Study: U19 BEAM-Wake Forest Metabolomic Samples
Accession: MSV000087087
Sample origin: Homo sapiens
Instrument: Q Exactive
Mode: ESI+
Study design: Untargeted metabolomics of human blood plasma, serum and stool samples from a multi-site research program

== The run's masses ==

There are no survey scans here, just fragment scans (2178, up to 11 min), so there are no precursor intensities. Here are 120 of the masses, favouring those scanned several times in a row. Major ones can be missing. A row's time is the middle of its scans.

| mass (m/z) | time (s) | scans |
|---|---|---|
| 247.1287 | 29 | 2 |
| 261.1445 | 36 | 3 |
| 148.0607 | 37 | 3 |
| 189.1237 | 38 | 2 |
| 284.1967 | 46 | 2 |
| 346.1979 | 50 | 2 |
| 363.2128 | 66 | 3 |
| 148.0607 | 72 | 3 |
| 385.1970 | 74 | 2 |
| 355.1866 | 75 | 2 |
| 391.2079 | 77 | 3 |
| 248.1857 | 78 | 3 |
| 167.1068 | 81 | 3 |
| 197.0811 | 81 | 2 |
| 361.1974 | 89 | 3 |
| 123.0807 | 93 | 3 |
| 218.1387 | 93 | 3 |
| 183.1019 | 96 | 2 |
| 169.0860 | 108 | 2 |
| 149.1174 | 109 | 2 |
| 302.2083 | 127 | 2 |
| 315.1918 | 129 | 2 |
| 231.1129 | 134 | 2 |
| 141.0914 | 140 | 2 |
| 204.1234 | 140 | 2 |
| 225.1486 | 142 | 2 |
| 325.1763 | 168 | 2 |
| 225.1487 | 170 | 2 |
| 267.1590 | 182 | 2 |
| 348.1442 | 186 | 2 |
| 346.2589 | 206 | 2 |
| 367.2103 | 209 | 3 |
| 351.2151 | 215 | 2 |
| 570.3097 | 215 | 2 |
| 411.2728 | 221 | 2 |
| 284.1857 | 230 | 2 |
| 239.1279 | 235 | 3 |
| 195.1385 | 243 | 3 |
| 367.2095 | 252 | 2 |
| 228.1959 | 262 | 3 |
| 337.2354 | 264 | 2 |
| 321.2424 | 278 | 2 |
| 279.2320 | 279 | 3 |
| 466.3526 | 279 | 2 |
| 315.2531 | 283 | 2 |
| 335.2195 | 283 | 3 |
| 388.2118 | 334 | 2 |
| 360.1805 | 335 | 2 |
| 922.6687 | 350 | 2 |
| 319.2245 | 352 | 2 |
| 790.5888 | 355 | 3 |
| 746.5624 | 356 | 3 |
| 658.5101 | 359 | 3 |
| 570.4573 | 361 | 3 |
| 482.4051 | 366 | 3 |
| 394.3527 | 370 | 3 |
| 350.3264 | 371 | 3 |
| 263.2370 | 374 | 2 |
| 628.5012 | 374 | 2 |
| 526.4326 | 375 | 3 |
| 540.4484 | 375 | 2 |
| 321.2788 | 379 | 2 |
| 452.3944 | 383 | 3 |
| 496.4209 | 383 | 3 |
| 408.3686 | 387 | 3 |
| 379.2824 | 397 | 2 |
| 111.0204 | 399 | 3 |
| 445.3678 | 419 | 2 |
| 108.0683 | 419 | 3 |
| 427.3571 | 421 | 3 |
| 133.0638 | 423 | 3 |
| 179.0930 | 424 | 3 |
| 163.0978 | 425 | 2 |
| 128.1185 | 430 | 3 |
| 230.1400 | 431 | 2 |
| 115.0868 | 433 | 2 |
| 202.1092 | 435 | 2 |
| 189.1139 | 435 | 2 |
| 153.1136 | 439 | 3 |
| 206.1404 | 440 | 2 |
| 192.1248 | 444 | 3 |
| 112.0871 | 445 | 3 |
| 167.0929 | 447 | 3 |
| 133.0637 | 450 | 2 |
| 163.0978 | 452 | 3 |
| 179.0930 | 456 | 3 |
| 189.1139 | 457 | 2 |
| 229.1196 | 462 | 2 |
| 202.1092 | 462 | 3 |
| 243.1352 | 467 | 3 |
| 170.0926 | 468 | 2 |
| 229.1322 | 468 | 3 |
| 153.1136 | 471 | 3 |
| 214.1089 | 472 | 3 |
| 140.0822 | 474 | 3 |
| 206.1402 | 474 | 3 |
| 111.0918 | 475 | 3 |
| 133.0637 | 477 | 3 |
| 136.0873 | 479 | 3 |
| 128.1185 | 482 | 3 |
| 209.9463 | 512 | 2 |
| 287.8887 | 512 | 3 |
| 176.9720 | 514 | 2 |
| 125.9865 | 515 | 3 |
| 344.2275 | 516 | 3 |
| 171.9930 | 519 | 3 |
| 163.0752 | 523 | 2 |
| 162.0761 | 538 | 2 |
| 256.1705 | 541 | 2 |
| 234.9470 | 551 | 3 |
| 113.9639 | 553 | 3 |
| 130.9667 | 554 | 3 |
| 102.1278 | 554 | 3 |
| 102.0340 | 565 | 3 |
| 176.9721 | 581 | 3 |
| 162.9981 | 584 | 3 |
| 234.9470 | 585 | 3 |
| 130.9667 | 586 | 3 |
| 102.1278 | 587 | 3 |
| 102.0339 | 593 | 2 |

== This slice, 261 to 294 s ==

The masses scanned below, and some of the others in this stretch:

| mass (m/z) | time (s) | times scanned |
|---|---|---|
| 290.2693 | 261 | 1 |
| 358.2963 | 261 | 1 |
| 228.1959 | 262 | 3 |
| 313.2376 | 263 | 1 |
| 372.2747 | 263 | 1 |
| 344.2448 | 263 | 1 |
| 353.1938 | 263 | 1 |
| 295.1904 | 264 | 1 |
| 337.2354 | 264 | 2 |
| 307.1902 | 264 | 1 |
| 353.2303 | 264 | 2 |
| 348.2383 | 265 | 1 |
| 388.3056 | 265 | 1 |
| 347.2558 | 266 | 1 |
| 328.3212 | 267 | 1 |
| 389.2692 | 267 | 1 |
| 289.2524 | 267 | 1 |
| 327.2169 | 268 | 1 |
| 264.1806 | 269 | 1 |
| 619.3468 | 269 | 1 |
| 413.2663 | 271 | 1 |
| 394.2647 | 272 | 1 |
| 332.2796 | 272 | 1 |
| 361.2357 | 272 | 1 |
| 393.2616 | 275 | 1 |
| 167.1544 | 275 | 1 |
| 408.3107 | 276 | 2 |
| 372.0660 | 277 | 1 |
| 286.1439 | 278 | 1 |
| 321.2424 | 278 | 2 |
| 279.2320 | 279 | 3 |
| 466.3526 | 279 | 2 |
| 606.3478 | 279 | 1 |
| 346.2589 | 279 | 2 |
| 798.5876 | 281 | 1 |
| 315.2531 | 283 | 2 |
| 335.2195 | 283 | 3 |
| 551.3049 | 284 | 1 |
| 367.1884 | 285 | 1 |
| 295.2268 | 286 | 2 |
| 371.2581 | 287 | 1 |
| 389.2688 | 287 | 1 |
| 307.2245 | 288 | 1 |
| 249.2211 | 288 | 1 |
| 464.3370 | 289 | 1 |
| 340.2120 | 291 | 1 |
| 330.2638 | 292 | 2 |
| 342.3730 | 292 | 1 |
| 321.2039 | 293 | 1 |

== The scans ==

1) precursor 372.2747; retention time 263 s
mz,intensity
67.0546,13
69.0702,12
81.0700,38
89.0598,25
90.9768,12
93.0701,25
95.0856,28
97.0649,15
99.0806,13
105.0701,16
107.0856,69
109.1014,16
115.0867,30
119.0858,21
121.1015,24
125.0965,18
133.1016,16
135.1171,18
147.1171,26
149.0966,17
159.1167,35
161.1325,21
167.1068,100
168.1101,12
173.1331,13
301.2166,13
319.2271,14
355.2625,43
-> Likely formula C20H34O5 ([M+NH4]+, ion C20H38NO5+).
Peak formulas, by exact mass:
  m/z 67.0546 C5H7+
  m/z 69.0702 C5H9+
  m/z 81.0700 C6H9+
  m/z 93.0701 C7H9+
  m/z 95.0856 C7H11+
  m/z 97.0649 C6H9O+
  m/z 99.0806 C6H11O+
  m/z 105.0701 C8H9+
  m/z 107.0856 C8H11+
  m/z 109.1014 C8H13+
  m/z 119.0858 C9H11+
  m/z 121.1015 C9H13+
  m/z 125.0965 C8H13O+
  m/z 133.1016 C10H13+
  m/z 135.1171 C10H15+
  m/z 147.1171 C11H15+
  m/z 149.0966 C10H13O+
  m/z 159.1167 C12H15+
  m/z 161.1325 C12H17+
  m/z 167.1068 C10H15O2+
  m/z 173.1331 C13H17+
  m/z 301.2166 C20H29O2+
  m/z 319.2271 C20H31O3+

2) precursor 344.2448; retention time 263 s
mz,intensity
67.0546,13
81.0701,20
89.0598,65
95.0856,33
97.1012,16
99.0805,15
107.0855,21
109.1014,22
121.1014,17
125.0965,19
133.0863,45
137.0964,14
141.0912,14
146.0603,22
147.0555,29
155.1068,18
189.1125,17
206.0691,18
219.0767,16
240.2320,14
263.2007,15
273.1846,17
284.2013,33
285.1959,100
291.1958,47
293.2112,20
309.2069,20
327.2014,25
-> Mass differences fit H2O + NH3 to 309.2069. Fragments with one fitting formula: 155.1068 C9H15O2+, 141.0912 C8H13O2+, 137.0964 C9H13O+, 133.0863 C6H13O3+, 125.0965 C8H13O+, 121.1014 C9H13+, 109.1014 C8H13+, 107.0855 C8H11+, 99.0805 C6H11O+, 97.1012 C7H13+, 95.0856 C7H11+, 89.0598 C4H9O2+, 81.0701 C6H9+, 67.0546 C5H7+.

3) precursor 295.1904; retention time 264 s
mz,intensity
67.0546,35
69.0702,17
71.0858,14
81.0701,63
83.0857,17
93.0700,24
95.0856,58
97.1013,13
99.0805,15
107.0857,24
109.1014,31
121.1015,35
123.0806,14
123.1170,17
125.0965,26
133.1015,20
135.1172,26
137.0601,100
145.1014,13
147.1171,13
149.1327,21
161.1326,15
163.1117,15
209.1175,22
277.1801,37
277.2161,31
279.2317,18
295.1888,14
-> The ion is C17H27O4+.
Peak formulas, by exact mass:
  m/z 67.0546 C5H7+
  m/z 69.0702 C5H9+
  m/z 71.0858 C5H11+
  m/z 81.0701 C6H9+
  m/z 83.0857 C6H11+
  m/z 93.0700 C7H9+
  m/z 95.0856 C7H11+
  m/z 97.1013 C7H13+
  m/z 99.0805 C6H11O+
  m/z 107.0857 C8H11+
  m/z 109.1014 C8H13+
  m/z 121.1015 C9H13+
  m/z 123.0806 C8H11O+
  m/z 123.1170 C9H15+
  m/z 125.0965 C8H13O+
  m/z 133.1015 C10H13+
  m/z 135.1172 C10H15+
  m/z 137.0601 C8H9O2+
  m/z 145.1014 C11H13+
  m/z 147.1171 C11H15+
  m/z 149.1327 C11H17+
  m/z 161.1326 C12H17+
  m/z 163.1117 C11H15O+
  m/z 209.1175 C12H17O3+
  m/z 277.1801 C17H25O3+
  m/z 295.1888 precursor

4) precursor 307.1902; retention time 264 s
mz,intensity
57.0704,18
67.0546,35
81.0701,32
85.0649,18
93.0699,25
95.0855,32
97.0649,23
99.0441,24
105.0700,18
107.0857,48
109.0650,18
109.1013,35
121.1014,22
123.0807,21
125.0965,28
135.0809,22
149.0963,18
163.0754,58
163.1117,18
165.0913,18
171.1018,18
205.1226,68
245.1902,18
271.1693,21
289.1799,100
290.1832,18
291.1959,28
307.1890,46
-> Tentatively the lipid FA 18:5;O2 (C18H26O4, [M+H]+).
Peak formulas, by exact mass:
  m/z 57.0704 C4H9+
  m/z 67.0546 C5H7+
  m/z 81.0701 C6H9+
  m/z 85.0649 C5H9O+
  m/z 93.0699 C7H9+
  m/z 95.0855 C7H11+
  m/z 97.0649 C6H9O+
  m/z 99.0441 C5H7O2+
  m/z 105.0700 C8H9+
  m/z 107.0857 C8H11+
  m/z 109.0650 C7H9O+
  m/z 109.1013 C8H13+
  m/z 121.1014 C9H13+
  m/z 123.0807 C8H11O+
  m/z 125.0965 C8H13O+
  m/z 135.0809 C9H11O+
  m/z 149.0963 C10H13O+
  m/z 163.0754 C10H11O2+
  m/z 163.1117 C11H15O+
  m/z 165.0913 C10H13O2+
  m/z 171.1018 C9H15O3+
  m/z 205.1226 C13H17O2+
  m/z 245.1902 C17H25O+
  m/z 271.1693 C18H23O2+
  m/z 289.1799 C18H25O3+
  m/z 307.1890 precursor

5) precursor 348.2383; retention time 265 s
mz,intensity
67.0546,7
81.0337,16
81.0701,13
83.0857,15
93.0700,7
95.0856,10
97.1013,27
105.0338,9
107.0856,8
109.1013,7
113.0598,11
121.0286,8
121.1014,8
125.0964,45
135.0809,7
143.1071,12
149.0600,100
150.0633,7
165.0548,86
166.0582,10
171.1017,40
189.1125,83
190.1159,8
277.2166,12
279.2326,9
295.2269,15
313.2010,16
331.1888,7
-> Likely formula C17H30O6 ([M+NH4]+, ion C17H34NO6+).
Peak formulas, by exact mass:
  m/z 67.0546 C5H7+
  m/z 81.0337 C5H5O+
  m/z 81.0701 C6H9+
  m/z 83.0857 C6H11+
  m/z 93.0700 C7H9+
  m/z 95.0856 C7H11+
  m/z 97.1013 C7H13+
  m/z 105.0338 C7H5O+
  m/z 107.0856 C8H11+
  m/z 109.1013 C8H13+
  m/z 113.0598 C6H9O2+
  m/z 121.0286 C7H5O2+
  m/z 121.1014 C9H13+
  m/z 125.0964 C8H13O+
  m/z 135.0809 C9H11O+
  m/z 143.1071 C8H15O2+
  m/z 149.0600 C9H9O2+
  m/z 165.0548 C9H9O3+
  m/z 171.1017 C9H15O3+
  m/z 189.1125 C9H17O4+
  m/z 313.2010 C17H29O5+

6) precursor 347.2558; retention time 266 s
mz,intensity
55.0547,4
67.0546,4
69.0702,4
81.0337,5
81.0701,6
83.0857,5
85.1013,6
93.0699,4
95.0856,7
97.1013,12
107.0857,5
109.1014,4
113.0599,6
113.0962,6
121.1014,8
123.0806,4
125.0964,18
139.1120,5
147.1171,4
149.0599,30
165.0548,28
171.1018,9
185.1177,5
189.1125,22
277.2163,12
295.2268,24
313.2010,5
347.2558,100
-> Tentative formulas, best first: C20H36NaO3+, score 0.15. Fragments with one fitting formula: 171.1018 C9H15O3+, 147.1171 C11H15+, 139.1120 C9H15O+, 125.0964 C8H13O+, 123.0806 C8H11O+, 121.1014 C9H13+, 113.0962 C7H13O+, 113.0599 C6H9O2+, 109.1014 C8H13+, 107.0857 C8H11+, 97.1013 C7H13+, 95.0856 C7H11+, 93.0699 C7H9+, 85.1013 C6H13+, 83.0857 C6H11+, 81.0701 C6H9+, 81.0337 C5H5O+, 69.0702 C5H9+, 67.0546 C5H7+, 55.0547 C4H7+.

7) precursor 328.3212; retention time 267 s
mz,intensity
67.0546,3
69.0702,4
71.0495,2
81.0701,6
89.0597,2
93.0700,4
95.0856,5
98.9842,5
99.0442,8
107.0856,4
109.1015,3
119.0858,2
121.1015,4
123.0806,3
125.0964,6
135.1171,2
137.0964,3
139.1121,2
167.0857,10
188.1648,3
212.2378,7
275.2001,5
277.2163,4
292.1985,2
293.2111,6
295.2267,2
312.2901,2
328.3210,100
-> Best ion formula, uncertain: C20H42NO2+.
Peak formulas, by exact mass:
  m/z 67.0546 C5H7+
  m/z 69.0702 C5H9+
  m/z 71.0495 C4H7O+
  m/z 81.0701 C6H9+
  m/z 93.0700 C7H9+
  m/z 95.0856 C7H11+
  m/z 99.0442 C5H7O2+
  m/z 107.0856 C8H11+
  m/z 109.1015 C8H13+
  m/z 119.0858 C9H11+
  m/z 121.1015 C9H13+
  m/z 123.0806 C8H11O+
  m/z 125.0964 C8H13O+
  m/z 135.1171 C10H15+
  m/z 137.0964 C9H13O+
  m/z 139.1121 C9H15O+
  m/z 188.1648 C10H22NO2+
  m/z 212.2378 C14H30N+
  m/z 312.2901 C19H38NO2+
  m/z 328.3210 precursor

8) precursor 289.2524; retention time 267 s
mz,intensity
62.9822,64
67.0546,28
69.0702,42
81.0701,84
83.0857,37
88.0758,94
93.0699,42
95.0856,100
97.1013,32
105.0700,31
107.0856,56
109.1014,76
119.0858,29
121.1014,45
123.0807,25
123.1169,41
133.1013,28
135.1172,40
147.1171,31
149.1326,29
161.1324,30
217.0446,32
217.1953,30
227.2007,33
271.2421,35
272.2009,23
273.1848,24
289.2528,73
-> Mass differences fit H2O to 271.2421. Fragments with one fitting formula: 161.1324 C12H17+, 149.1326 C11H17+, 147.1171 C11H15+, 135.1172 C10H15+, 133.1013 C10H13+, 123.1169 C9H15+, 123.0807 C8H11O+, 121.1014 C9H13+, 119.0858 C9H11+, 109.1014 C8H13+, 107.0856 C8H11+, 105.0700 C8H9+, 97.1013 C7H13+, 95.0856 C7H11+, 93.0699 C7H9+, 88.0758 C4H10NO+, 83.0857 C6H11+, 81.0701 C6H9+, 69.0702 C5H9+, 67.0546 C5H7+.

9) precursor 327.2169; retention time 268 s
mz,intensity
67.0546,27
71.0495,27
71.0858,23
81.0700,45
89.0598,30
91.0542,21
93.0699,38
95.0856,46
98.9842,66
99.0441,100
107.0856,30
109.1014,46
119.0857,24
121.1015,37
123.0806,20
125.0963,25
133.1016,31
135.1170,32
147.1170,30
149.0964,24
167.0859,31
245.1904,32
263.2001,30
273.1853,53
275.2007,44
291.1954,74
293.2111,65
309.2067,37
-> The ion is C18H31O5+.
Peak formulas, by exact mass:
  m/z 67.0546 C5H7+
  m/z 71.0495 C4H7O+
  m/z 71.0858 C5H11+
  m/z 81.0700 C6H9+
  m/z 91.0542 C7H7+
  m/z 93.0699 C7H9+
  m/z 95.0856 C7H11+
  m/z 99.0441 C5H7O2+
  m/z 107.0856 C8H11+
  m/z 109.1014 C8H13+
  m/z 119.0857 C9H11+
  m/z 121.1015 C9H13+
  m/z 123.0806 C8H11O+
  m/z 125.0963 C8H13O+
  m/z 133.1016 C10H13+
  m/z 135.1170 C10H15+
  m/z 147.1170 C11H15+
  m/z 149.0964 C10H13O+
  m/z 167.0859 C13H11+
  m/z 245.1904 C17H25O+
  m/z 263.2001 C17H27O2+
  m/z 273.1853 C18H25O2+
  m/z 291.1954 C18H27O3+
  m/z 309.2067 C18H29O4+

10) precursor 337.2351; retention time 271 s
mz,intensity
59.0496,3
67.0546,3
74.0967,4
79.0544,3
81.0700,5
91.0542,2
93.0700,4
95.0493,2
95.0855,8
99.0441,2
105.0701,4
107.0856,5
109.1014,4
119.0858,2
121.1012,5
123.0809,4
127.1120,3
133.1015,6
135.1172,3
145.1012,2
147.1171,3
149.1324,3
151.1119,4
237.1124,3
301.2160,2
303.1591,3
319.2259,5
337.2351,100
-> Likely formula C18H34O4 ([M+Na]+, ion C18H34NaO4+). Another ion of the same compound would help confirm this.
Peak formulas, by exact mass:
  m/z 59.0496 C3H7O+
  m/z 67.0546 C5H7+
  m/z 79.0544 C6H7+
  m/z 81.0700 C6H9+
  m/z 91.0542 C7H7+
  m/z 93.0700 C7H9+
  m/z 95.0493 C6H7O+
  m/z 95.0855 C7H11+
  m/z 99.0441 C5H7O2+
  m/z 105.0701 C8H9+
  m/z 107.0856 C8H11+
  m/z 109.1014 C8H13+
  m/z 119.0858 C9H11+
  m/z 121.1012 C9H13+
  m/z 123.0809 C8H11O+
  m/z 127.1120 C8H15O+
  m/z 133.1015 C10H13+
  m/z 135.1172 C10H15+
  m/z 145.1012 C11H13+
  m/z 147.1171 C11H15+
  m/z 149.1324 C11H17+
  m/z 151.1119 C10H15O+
  m/z 337.2351 precursor

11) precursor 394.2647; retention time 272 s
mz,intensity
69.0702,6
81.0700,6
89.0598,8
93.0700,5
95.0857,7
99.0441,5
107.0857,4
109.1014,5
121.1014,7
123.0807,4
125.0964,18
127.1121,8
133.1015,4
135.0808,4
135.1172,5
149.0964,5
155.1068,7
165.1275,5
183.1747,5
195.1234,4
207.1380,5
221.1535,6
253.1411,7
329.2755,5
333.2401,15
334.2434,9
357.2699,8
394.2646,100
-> Mass differences fit C2H4O2 to 334.2434. Fragments with one fitting formula: 165.1275 C11H17O+, 155.1068 C9H15O2+, 149.0964 C10H13O+, 135.1172 C10H15+, 135.0808 C9H11O+, 133.1015 C10H13+, 127.1121 C8H15O+, 125.0964 C8H13O+, 123.0807 C8H11O+, 121.1014 C9H13+, 109.1014 C8H13+, 107.0857 C8H11+, 99.0441 C5H7O2+, 95.0857 C7H11+, 93.0700 C7H9+, 89.0598 C4H9O2+, 81.0700 C6H9+, 69.0702 C5H9+.

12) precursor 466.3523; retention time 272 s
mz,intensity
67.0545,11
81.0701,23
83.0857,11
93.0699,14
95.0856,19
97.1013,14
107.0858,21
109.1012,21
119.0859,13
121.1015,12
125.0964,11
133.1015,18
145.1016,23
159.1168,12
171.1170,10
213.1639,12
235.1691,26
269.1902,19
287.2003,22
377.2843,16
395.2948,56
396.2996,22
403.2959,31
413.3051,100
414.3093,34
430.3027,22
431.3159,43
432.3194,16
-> The ion is C27H48NO5+. Class: Steroids and steroid derivatives.
Peak formulas, by exact mass:
  m/z 67.0545 C5H7+
  m/z 81.0701 C6H9+
  m/z 83.0857 C6H11+
  m/z 93.0699 C7H9+
  m/z 95.0856 C7H11+
  m/z 97.1013 C7H13+
  m/z 107.0858 C8H11+
  m/z 109.1012 C8H13+
  m/z 119.0859 C9H11+
  m/z 121.1015 C9H13+
  m/z 125.0964 C8H13O+
  m/z 133.1015 C10H13+
  m/z 145.1016 C11H13+
  m/z 159.1168 C12H15+
  m/z 171.1170 C13H15+
  m/z 213.1639 C16H21+
  m/z 235.1691 C15H23O2+
  m/z 377.2843 C27H37O+
  m/z 395.2948 C27H39O2+
  m/z 413.3051 C27H41O3+
  m/z 431.3159 C27H43O4+

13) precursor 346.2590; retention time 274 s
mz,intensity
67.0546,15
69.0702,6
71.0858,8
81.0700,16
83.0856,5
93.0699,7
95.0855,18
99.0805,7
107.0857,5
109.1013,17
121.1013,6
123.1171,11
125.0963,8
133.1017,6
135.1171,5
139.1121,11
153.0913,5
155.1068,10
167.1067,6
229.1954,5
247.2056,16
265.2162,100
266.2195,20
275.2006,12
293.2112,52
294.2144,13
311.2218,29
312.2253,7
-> Likely formula C18H32O5 ([M+NH4]+, ion C18H36NO5+).
Peak formulas, by exact mass:
  m/z 67.0546 C5H7+
  m/z 69.0702 C5H9+
  m/z 71.0858 C5H11+
  m/z 81.0700 C6H9+
  m/z 83.0856 C6H11+
  m/z 93.0699 C7H9+
  m/z 95.0855 C7H11+
  m/z 99.0805 C6H11O+
  m/z 107.0857 C8H11+
  m/z 109.1013 C8H13+
  m/z 121.1013 C9H13+
  m/z 123.1171 C9H15+
  m/z 125.0963 C8H13O+
  m/z 133.1017 C10H13+
  m/z 135.1171 C10H15+
  m/z 139.1121 C9H15O+
  m/z 153.0913 C9H13O2+
  m/z 155.1068 C9H15O2+
  m/z 167.1067 C10H15O2+
  m/z 229.1954 C17H25+
  m/z 247.2056 C17H27O+
  m/z 265.2162 C17H29O2+
  m/z 275.2006 C18H27O2+
  m/z 293.2112 C18H29O3+
  m/z 311.2218 C18H31O4+

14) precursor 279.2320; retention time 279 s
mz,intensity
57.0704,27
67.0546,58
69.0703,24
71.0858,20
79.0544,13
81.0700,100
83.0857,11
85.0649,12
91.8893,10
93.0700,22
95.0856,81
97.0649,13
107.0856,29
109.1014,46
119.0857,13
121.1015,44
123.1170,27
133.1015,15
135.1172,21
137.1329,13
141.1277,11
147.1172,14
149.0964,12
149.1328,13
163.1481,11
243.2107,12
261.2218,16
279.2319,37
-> The ion is C18H31O2+. Class: Fatty Acyls.
Peak formulas, by exact mass:
  m/z 57.0704 C4H9+
  m/z 67.0546 C5H7+
  m/z 69.0703 C5H9+
  m/z 71.0858 C5H11+
  m/z 79.0544 C6H7+
  m/z 81.0700 C6H9+
  m/z 83.0857 C6H11+
  m/z 85.0649 C5H9O+
  m/z 93.0700 C7H9+
  m/z 95.0856 C7H11+
  m/z 97.0649 C6H9O+
  m/z 107.0856 C8H11+
  m/z 109.1014 C8H13+
  m/z 119.0857 C9H11+
  m/z 121.1015 C9H13+
  m/z 123.1170 C9H15+
  m/z 133.1015 C10H13+
  m/z 135.1172 C10H15+
  m/z 137.1329 C10H17+
  m/z 141.1277 C9H17O+
  m/z 147.1172 C11H15+
  m/z 149.0964 C10H13O+
  m/z 149.1328 C11H17+
  m/z 163.1481 C12H19+
  m/z 243.2107 C18H27+
  m/z 261.2218 C18H29O+
  m/z 279.2319 precursor

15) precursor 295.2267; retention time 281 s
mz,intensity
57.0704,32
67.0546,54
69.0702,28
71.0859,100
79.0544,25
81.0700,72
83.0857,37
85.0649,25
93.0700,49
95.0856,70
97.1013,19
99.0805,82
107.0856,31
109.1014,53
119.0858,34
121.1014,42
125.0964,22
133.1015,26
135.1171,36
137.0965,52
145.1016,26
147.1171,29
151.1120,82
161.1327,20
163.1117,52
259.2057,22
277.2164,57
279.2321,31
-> The ion is C18H31O3+.
Peak formulas, by exact mass:
  m/z 57.0704 C4H9+
  m/z 67.0546 C5H7+
  m/z 69.0702 C5H9+
  m/z 71.0859 C5H11+
  m/z 79.0544 C6H7+
  m/z 81.0700 C6H9+
  m/z 83.0857 C6H11+
  m/z 85.0649 C5H9O+
  m/z 93.0700 C7H9+
  m/z 95.0856 C7H11+
  m/z 97.1013 C7H13+
  m/z 99.0805 C6H11O+
  m/z 107.0856 C8H11+
  m/z 109.1014 C8H13+
  m/z 119.0858 C9H11+
  m/z 121.1014 C9H13+
  m/z 125.0964 C8H13O+
  m/z 133.1015 C10H13+
  m/z 135.1171 C10H15+
  m/z 137.0965 C9H13O+
  m/z 145.1016 C11H13+
  m/z 147.1171 C11H15+
  m/z 151.1120 C10H15O+
  m/z 161.1327 C12H17+
  m/z 163.1117 C11H15O+
  m/z 259.2057 C18H27O+
  m/z 277.2164 C18H29O2+

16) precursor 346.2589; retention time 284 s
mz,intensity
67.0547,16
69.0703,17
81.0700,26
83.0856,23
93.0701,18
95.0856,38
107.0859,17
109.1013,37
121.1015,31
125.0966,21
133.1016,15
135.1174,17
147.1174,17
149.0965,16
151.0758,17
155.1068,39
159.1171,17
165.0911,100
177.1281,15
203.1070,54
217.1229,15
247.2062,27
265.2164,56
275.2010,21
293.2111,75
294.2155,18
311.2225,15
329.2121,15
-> Likely formula C18H32O5 ([M+NH4]+, ion C18H36NO5+).
Peak formulas, by exact mass:
  m/z 67.0547 C5H7+
  m/z 69.0703 C5H9+
  m/z 81.0700 C6H9+
  m/z 83.0856 C6H11+
  m/z 93.0701 C7H9+
  m/z 95.0856 C7H11+
  m/z 107.0859 C8H11+
  m/z 109.1013 C8H13+
  m/z 121.1015 C9H13+
  m/z 125.0966 C8H13O+
  m/z 133.1016 C10H13+
  m/z 135.1174 C10H15+
  m/z 147.1174 C11H15+
  m/z 149.0965 C10H13O+
  m/z 151.0758 C9H11O2+
  m/z 155.1068 C9H15O2+
  m/z 159.1171 C12H15+
  m/z 165.0911 C10H13O2+
  m/z 177.1281 C12H17O+
  m/z 247.2062 C17H27O+
  m/z 265.2164 C17H29O2+
  m/z 275.2010 C18H27O2+
  m/z 293.2111 C18H29O3+
  m/z 311.2225 C18H31O4+

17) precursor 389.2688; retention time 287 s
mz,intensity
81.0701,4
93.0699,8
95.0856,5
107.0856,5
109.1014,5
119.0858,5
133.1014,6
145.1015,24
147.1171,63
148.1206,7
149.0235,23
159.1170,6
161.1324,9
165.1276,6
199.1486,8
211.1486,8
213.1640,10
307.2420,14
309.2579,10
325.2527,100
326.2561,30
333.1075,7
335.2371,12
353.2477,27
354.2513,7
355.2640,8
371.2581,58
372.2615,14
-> The ion is C24H37O4+. Class: Steroids and steroid derivatives.
Peak formulas, by exact mass:
  m/z 81.0701 C6H9+
  m/z 93.0699 C7H9+
  m/z 95.0856 C7H11+
  m/z 107.0856 C8H11+
  m/z 109.1014 C8H13+
  m/z 119.0858 C9H11+
  m/z 133.1014 C10H13+
  m/z 145.1015 C11H13+
  m/z 147.1171 C11H15+
  m/z 149.0235 C8H5O3+
  m/z 159.1170 C12H15+
  m/z 161.1324 C12H17+
  m/z 165.1276 C11H17O+
  m/z 199.1486 C15H19+
  m/z 211.1486 C16H19+
  m/z 213.1640 C16H21+
  m/z 307.2420 C23H31+
  m/z 309.2579 C23H33+
  m/z 325.2527 C23H33O+
  m/z 335.2371 C24H31O+
  m/z 353.2477 C24H33O2+
  m/z 371.2581 C24H35O3+

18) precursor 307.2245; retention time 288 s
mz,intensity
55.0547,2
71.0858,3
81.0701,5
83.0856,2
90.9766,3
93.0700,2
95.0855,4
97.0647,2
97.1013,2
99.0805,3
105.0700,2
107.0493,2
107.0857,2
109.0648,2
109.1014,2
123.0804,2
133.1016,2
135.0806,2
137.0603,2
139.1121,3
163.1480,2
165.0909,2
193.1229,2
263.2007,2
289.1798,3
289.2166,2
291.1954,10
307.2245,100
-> Fragments with one fitting formula: 139.1121 C9H15O+, 109.1014 C8H13+, 107.0857 C8H11+, 107.0493 C7H7O+, 105.0700 C8H9+, 99.0805 C6H11O+, 97.1013 C7H13+, 97.0647 C6H9O+, 95.0855 C7H11+, 93.0700 C7H9+, 83.0856 C6H11+, 81.0701 C6H9+, 71.0858 C5H11+, 55.0547 C4H7+.

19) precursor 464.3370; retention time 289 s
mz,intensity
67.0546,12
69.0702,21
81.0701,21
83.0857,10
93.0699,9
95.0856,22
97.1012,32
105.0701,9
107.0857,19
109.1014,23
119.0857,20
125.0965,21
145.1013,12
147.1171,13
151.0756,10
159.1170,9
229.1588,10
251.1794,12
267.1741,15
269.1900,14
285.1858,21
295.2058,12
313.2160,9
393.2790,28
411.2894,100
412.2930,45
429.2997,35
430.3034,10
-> Likely formula C27H42O5 ([M+NH4]+, ion C27H46NO5+). Class: Steroids and steroid derivatives.
Peak formulas, by exact mass:
  m/z 67.0546 C5H7+
  m/z 69.0702 C5H9+
  m/z 81.0701 C6H9+
  m/z 83.0857 C6H11+
  m/z 93.0699 C7H9+
  m/z 95.0856 C7H11+
  m/z 97.1012 C7H13+
  m/z 105.0701 C8H9+
  m/z 107.0857 C8H11+
  m/z 109.1014 C8H13+
  m/z 119.0857 C9H11+
  m/z 125.0965 C8H13O+
  m/z 145.1013 C11H13+
  m/z 147.1171 C11H15+
  m/z 151.0756 C9H11O2+
  m/z 159.1170 C12H15+
  m/z 229.1588 C16H21O+
  m/z 251.1794 C19H23+
  m/z 393.2790 C27H37O2+
  m/z 411.2894 C27H39O3+
  m/z 429.2997 C27H41O4+

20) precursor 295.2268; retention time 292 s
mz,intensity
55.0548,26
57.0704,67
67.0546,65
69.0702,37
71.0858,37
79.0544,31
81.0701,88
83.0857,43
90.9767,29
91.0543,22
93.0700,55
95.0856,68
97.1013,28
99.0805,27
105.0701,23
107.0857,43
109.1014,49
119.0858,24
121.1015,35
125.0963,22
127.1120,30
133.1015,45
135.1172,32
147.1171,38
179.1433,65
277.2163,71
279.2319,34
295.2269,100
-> The ion is C18H31O3+.
Peak formulas, by exact mass:
  m/z 55.0548 C4H7+
  m/z 57.0704 C4H9+
  m/z 67.0546 C5H7+
  m/z 69.0702 C5H9+
  m/z 71.0858 C5H11+
  m/z 79.0544 C6H7+
  m/z 81.0701 C6H9+
  m/z 83.0857 C6H11+
  m/z 91.0543 C7H7+
  m/z 93.0700 C7H9+
  m/z 95.0856 C7H11+
  m/z 97.1013 C7H13+
  m/z 99.0805 C6H11O+
  m/z 105.0701 C8H9+
  m/z 107.0857 C8H11+
  m/z 109.1014 C8H13+
  m/z 119.0858 C9H11+
  m/z 121.1015 C9H13+
  m/z 125.0963 C8H13O+
  m/z 127.1120 C8H15O+
  m/z 133.1015 C10H13+
  m/z 135.1172 C10H15+
  m/z 147.1171 C11H15+
  m/z 179.1433 C12H19O+
  m/z 277.2163 C18H29O2+
  m/z 295.2269 precursor

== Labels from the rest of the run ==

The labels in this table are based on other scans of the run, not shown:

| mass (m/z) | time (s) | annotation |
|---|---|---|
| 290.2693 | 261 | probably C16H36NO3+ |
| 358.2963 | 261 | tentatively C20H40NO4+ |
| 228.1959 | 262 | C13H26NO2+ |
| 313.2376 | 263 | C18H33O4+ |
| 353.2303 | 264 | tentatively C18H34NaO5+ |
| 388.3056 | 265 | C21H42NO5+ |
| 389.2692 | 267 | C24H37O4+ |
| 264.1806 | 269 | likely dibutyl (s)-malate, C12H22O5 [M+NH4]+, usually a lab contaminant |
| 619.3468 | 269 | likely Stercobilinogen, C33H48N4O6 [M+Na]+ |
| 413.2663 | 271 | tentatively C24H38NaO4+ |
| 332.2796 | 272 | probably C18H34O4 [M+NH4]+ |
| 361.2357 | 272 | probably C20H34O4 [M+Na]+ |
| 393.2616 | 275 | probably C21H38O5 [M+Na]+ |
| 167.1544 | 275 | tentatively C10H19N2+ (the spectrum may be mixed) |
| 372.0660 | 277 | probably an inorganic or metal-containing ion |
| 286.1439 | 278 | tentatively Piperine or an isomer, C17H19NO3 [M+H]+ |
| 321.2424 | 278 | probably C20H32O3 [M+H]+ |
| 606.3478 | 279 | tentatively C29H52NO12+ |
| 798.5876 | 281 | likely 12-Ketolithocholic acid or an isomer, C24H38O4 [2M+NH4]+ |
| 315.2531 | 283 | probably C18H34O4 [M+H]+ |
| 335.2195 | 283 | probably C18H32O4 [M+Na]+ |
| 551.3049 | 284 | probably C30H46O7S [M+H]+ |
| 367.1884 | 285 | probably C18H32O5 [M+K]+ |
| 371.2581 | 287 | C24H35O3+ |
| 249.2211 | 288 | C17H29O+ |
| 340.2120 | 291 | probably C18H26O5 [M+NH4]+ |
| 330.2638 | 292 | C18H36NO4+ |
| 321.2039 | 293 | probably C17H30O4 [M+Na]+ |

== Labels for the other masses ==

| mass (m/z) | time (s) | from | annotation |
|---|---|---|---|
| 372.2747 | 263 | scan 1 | probably C20H34O5 [M+NH4]+ |
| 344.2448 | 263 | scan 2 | unlabelled |
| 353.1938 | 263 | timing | probably [M+Na]+ of the molecule that gives 348.2383 (C17H30O6) |
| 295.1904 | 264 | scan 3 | C17H27O4+ |
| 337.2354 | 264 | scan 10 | probably C18H34O4 [M+Na]+ |
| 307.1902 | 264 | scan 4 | tentatively FA 18:5;O2, C18H26O4 [M+H]+ |
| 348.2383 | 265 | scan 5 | probably C17H30O6 [M+NH4]+ |
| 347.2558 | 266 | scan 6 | unlabelled |
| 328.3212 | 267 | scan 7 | tentatively C20H42NO2+ |
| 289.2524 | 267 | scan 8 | unlabelled |
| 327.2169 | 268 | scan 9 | C18H31O5+ |
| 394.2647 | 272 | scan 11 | unlabelled |
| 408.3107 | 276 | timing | probably [M+NH4]+ of the molecule that gives 798.5876 (likely 12-Ketolithocholic acid or an isomer) |
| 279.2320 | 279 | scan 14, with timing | probably [M+H-2H2O]+ of the molecule that gives 315.2531 (C18H34O4) |
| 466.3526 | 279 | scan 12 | C27H48NO5+ |
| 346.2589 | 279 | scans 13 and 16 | probably C18H32O5 [M+NH4]+ |
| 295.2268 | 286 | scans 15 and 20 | C18H31O3+ |
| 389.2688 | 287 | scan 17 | C24H37O4+ |
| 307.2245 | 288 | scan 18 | unlabelled |
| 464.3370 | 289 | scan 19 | probably C27H42O5 [M+NH4]+ |
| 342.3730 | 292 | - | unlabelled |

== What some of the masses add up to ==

- At 265 s, 2 masses probably come from one molecule, C17H30O6: 348.2383 [M+NH4]+ and 353.1938 [M+Na]+.
- At 281 s, 2 masses probably come from one molecule, likely 12-Ketolithocholic acid or an isomer (C24H38O4): 798.5876 [2M+NH4]+ and 408.3107 [M+NH4]+.
- At 283 s, 2 masses probably come from one molecule, C18H34O4: 315.2531 [M+H]+ and 279.2320 [M+H-2H2O]+.